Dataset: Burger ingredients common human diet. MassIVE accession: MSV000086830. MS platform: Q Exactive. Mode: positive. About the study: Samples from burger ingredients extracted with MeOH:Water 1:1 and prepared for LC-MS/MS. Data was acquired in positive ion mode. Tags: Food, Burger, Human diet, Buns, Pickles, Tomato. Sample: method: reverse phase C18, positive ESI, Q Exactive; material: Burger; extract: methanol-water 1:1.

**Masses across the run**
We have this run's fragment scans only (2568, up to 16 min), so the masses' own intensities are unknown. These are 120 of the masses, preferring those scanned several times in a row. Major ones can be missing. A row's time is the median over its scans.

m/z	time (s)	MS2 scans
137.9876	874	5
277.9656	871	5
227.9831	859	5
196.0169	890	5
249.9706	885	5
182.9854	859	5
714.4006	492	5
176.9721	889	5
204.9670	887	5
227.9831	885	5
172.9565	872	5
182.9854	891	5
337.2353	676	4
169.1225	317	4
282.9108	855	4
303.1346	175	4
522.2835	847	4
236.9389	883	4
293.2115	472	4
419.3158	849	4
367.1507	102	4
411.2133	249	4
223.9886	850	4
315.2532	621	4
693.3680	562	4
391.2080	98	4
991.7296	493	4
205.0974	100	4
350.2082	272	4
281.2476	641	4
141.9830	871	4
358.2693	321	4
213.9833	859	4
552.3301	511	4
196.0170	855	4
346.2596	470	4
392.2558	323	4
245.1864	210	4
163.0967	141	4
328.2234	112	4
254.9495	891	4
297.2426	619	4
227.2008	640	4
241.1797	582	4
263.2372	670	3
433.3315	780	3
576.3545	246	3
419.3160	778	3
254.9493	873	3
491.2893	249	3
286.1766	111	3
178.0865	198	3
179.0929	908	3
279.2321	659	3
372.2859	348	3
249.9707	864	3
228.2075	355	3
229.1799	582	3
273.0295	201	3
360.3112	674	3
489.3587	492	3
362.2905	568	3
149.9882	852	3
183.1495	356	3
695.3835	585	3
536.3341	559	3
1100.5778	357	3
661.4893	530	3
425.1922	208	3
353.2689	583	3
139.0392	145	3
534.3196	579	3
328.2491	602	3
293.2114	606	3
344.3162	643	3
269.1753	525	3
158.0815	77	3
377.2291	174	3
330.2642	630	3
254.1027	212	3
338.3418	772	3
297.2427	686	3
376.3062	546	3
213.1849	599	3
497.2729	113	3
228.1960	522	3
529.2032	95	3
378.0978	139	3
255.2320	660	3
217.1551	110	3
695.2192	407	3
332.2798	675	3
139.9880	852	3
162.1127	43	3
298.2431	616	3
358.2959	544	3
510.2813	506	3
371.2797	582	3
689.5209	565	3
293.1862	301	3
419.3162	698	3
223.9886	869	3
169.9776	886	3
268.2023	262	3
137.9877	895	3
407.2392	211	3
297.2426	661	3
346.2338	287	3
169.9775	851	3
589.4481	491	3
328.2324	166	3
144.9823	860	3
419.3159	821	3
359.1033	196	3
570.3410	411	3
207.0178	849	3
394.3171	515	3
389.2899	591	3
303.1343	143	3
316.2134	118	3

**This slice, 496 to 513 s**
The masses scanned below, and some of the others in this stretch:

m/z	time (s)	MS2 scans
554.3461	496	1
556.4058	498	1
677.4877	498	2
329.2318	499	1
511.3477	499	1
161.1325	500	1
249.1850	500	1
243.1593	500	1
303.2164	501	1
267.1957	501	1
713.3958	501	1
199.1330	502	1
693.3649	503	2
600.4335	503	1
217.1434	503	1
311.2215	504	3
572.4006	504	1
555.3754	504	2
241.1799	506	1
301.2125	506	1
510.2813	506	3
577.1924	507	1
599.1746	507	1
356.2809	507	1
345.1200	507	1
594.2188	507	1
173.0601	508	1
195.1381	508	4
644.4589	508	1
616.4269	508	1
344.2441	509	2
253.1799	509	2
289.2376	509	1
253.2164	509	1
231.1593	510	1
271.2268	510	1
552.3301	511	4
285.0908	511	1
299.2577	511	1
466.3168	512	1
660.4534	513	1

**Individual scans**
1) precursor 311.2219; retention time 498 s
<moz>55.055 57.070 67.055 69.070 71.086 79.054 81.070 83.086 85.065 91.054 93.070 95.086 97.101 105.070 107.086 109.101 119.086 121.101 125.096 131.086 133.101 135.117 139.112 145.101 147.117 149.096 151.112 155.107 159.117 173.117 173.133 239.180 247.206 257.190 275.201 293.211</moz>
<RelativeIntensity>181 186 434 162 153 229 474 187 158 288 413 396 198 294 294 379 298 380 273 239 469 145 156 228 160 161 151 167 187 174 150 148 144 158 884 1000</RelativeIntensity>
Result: Ion formula C18H31O4+; adduct and structure open.

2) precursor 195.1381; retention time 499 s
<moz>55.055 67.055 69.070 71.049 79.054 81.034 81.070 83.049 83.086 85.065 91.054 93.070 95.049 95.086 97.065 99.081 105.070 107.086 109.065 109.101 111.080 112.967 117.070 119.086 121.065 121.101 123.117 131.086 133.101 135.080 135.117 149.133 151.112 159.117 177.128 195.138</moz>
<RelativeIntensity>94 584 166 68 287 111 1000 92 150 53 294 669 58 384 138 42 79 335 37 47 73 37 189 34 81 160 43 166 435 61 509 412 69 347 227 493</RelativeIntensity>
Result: Ion formula C12H19O2+; adduct and structure open.

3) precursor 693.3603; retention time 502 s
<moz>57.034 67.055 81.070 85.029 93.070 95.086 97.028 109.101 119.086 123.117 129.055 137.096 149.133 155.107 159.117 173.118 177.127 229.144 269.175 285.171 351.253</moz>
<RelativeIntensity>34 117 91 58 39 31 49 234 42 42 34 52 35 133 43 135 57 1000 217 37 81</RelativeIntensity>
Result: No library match. Formula candidates: C35H53N2O12+ 0.24. Fragments with one fitting formula: 173.118 C9H17O3+, 155.107 C9H15O2+, 109.101 C8H13+, 81.070 C6H9+, 67.055 C5H7+.

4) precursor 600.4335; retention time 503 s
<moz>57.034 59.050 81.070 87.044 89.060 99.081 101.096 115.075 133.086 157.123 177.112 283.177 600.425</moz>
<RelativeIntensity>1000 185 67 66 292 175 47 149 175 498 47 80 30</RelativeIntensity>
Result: C29H62NO11+; most likely C29H58O11 as [M+NH4]+. No structure assigned.

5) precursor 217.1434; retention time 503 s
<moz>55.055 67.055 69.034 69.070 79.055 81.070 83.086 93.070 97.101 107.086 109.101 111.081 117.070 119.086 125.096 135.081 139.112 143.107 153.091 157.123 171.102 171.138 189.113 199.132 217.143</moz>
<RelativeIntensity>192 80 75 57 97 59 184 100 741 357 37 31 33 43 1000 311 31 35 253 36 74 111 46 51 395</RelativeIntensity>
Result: Tentatively azelaic acid monoethyl ester, CCOC(=O)CCCCCCCC(=O)O (C11H20O4, [M+H]+).
Candidates for C11H20O4 [M+H]+, with the chance of each: azelaic acid monoethyl ester, CCOC(=O)CCCCCCCC(=O)O, p=0.53; Undecanedioic acid, O=C(O)CCCCCCCCCC(=O)O, p=0.03; other, p=0.44

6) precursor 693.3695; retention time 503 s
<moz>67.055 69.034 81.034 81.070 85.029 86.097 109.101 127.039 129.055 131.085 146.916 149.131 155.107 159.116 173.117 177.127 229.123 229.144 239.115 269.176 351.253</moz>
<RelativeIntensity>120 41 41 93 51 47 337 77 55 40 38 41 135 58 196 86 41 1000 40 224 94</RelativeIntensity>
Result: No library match. Formula candidates: C46H49N2O4+ 0.16. Fragments with one fitting formula: 155.107 C9H15O2+, 127.039 C6H7O3+, 109.101 C8H13+, 81.070 C6H9+, 67.055 C5H7+.

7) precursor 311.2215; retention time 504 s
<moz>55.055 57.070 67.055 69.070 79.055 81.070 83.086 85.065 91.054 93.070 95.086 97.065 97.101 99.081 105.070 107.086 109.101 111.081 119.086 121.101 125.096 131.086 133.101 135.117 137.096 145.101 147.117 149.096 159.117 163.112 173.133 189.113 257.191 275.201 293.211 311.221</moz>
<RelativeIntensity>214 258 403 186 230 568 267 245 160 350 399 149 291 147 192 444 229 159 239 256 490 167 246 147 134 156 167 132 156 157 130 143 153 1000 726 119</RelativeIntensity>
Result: Ion formula C18H31O4+; adduct and structure open. Likely class: Fatty Acyls.

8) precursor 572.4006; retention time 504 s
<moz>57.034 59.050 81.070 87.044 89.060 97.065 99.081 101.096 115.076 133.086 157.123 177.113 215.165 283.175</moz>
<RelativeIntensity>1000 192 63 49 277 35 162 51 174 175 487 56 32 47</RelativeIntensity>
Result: C27H58NO11+; most likely C27H54O11 as [M+NH4]+. No structure assigned. Likely class: Organooxygen compounds.
Candidates for C27H54O11 [M+NH4]+, with the chance of each: C=CCOCC(C)OCC(C)OCC(C)OCC(C)OCCOCCOCCOCCOCCOCCO (in silico), p=0.18; other, p=0.82

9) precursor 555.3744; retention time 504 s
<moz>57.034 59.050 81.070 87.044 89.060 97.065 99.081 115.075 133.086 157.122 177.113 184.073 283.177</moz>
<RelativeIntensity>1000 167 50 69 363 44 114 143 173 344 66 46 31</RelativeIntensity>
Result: Appears at about the same time as scan 8, and the two masses fit one molecule, C27H54O11, as [M+NH4]+ there and [M+H]+ here. That would make the ion C27H55O11+.

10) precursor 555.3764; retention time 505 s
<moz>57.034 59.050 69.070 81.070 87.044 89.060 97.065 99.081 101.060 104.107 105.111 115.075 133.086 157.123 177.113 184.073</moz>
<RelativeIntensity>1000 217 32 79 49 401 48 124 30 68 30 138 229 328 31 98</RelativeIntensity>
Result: Comes out with scan 8, and the two masses fit one molecule, C27H54O11, as [M+NH4]+ there and [M+H]+ here. That would make the ion C27H55O11+.

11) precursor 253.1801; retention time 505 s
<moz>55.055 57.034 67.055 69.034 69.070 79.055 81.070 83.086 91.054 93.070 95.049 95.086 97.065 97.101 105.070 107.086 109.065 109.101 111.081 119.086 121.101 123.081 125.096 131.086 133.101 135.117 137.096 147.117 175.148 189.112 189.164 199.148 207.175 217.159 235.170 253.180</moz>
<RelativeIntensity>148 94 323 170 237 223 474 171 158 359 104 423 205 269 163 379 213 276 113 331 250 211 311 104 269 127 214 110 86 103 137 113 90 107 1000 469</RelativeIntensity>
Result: Ion formula C15H25O3+; adduct and structure open.

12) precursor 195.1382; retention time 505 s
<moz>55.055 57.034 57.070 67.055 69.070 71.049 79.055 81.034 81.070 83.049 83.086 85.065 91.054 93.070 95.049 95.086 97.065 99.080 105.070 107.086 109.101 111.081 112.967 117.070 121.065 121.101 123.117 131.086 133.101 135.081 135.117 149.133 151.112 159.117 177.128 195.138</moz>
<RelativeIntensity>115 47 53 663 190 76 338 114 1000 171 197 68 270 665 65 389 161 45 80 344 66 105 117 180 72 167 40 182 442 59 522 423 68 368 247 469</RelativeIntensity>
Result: Ion formula C12H19O2+; adduct and structure open. Possibly formed in the source.

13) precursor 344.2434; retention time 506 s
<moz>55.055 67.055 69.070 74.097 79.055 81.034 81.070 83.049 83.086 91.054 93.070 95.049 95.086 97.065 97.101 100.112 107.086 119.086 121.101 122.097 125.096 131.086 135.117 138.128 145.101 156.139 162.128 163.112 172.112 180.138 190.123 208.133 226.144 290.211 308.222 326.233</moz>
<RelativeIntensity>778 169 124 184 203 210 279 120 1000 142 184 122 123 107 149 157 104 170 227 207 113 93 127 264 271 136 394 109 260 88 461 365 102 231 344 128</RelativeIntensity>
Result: Ion formula C18H34NO5+; adduct and structure open. A better scan would help confirm this.

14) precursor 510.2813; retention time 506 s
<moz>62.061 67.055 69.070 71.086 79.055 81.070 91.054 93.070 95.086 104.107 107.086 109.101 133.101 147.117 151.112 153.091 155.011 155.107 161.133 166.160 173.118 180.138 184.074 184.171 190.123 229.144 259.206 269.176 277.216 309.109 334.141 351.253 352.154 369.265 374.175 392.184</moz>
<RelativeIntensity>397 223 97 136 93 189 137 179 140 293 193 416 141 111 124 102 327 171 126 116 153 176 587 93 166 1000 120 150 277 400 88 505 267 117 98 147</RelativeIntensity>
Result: Best ion formula, uncertain: C23H45NO9P+.

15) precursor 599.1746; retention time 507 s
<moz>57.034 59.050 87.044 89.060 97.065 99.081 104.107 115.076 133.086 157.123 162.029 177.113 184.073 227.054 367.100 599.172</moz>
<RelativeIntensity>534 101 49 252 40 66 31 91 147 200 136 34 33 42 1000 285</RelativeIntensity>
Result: C28H32NaO13+; most likely C28H32O13 as [M+Na]+. No structure assigned.

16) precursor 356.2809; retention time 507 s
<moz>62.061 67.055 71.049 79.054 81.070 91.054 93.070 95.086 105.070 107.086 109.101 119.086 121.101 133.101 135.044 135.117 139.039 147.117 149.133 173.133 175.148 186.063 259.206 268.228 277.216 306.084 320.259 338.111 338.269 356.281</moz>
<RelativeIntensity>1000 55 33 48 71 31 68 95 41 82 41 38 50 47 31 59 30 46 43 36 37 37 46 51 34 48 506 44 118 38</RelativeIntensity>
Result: Tentatively the lipid NAE 18:2;O2 (C20H37NO4, [M+H]+).

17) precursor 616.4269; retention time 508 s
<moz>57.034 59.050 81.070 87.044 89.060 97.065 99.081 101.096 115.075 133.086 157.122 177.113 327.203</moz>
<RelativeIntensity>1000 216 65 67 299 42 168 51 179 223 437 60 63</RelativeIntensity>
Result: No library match. Formula candidates: C29H62NO12+ 0.26. Fragments with one fitting formula: 157.122 C9H17O2+, 133.086 C6H13O3+, 89.060 C4H9O2+, 59.050 C3H7O+, 57.034 C3H5O+.

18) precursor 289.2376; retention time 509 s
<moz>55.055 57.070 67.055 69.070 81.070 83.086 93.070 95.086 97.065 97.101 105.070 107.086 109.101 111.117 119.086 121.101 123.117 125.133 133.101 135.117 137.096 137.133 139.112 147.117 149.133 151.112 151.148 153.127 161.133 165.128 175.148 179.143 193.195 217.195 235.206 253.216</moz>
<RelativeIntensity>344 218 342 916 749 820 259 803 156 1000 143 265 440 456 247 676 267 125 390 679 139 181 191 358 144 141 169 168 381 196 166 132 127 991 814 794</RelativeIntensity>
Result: C16H33O4+; most likely C16H32O4 as [M+H]+. No structure assigned. Likely class: Fatty Acyls.
Candidates for C16H32O4 [M+H]+, with the chance of each: 10,16-dihydroxyhexadecanoic acid, O=C(O)CCCCCCCCC(O)CCCCCCO, p=0.13; 9,16-dihydroxy-palmitic acid, O=C(O)CCCCCCCC(O)CCCCCCCO, p=0.05; 11,16-dihydroxyhexadecanoic acid, O=C(O)CCCCCCCCCC(O)CCCCCO, p=0.03; other, p=0.79

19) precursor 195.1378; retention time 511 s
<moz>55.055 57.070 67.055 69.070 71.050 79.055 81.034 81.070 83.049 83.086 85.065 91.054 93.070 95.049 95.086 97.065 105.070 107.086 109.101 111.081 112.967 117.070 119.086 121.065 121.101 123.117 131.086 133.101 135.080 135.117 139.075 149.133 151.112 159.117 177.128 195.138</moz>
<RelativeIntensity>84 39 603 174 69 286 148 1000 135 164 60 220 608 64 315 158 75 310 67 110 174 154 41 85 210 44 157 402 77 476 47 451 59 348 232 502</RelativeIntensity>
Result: Ion formula C12H19O2+; adduct and structure open.

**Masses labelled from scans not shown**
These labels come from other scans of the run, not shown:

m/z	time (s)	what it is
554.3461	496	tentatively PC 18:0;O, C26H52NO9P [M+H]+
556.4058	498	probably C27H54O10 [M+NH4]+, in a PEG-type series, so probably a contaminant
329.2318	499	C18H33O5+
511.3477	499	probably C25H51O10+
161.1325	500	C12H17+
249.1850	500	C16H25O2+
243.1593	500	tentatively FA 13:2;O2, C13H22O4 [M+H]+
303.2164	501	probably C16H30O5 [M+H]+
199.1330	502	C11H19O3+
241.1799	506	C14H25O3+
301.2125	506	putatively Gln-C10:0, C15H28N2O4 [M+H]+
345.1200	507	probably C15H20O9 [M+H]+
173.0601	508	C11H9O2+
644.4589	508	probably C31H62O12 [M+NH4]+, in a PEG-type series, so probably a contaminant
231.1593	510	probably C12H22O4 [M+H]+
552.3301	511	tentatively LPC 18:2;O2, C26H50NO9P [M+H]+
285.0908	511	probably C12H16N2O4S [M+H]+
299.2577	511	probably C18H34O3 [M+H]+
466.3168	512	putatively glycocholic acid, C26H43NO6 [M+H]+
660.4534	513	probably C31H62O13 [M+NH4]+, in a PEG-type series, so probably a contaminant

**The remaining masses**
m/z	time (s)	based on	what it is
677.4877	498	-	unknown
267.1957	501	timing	probably [M+H-2H2O]+ of the molecule that gives 303.2164 (C16H30O5)
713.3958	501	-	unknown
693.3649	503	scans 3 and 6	unknown
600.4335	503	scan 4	probably C29H58O11 [M+NH4]+, in a PEG-type series, so probably a contaminant
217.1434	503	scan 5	tentatively azelaic acid monoethyl ester, C11H20O4 [M+H]+
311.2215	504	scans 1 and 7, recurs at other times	C18H31O4+ (perhaps background, or a peak's tail)
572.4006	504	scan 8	probably C27H54O11 [M+NH4]+, in a PEG-type series, so probably a contaminant
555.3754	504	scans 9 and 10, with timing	probably [M+H]+ of the molecule that gives 572.4006 (C27H54O11), in a PEG-type series, so probably a contaminant
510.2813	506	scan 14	tentatively C23H45NO9P+
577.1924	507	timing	probably [M+H]+ of the molecule that gives 599.1746 (C28H32O13)
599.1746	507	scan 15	probably C28H32O13 [M+Na]+
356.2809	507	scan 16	tentatively NAE 18:2;O2, C20H37NO4 [M+H]+
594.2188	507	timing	probably [M+NH4]+ of the molecule that gives 599.1746 (C28H32O13)
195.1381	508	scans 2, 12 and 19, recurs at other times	C12H19O2+ (perhaps background, or a peak's tail)
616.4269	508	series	likely a PEG-type polymer or detergent, one of a series 44.026 Da apart in neutral mass
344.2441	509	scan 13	probably C18H34NO5+
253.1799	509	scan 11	C15H25O3+
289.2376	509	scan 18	probably C16H32O4 [M+H]+
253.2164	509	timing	probably [M+H-2H2O]+ of the molecule that gives 289.2376 (C16H32O4)
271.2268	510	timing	probably [M+H-H2O]+ of the molecule that gives 289.2376 (C16H32O4)

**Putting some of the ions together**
- At 501 s, 2 masses probably come from one molecule, C16H30O5: 303.2164 [M+H]+ and 267.1957 [M+H-2H2O]+.
- At 504 s, 2 masses probably come from one molecule, C27H54O11, in a PEG-type series, so probably a contaminant: 572.4006 [M+NH4]+ and 555.3754 [M+H]+.
- At 507 s, 3 masses probably come from one molecule, C28H32O13: 599.1746 [M+Na]+, 577.1924 [M+H]+ and 594.2188 [M+NH4]+.
- At 509 s, 3 masses probably come from one molecule, C16H32O4: 289.2376 [M+H]+, 271.2268 [M+H-H2O]+ and 253.2164 [M+H-2H2O]+.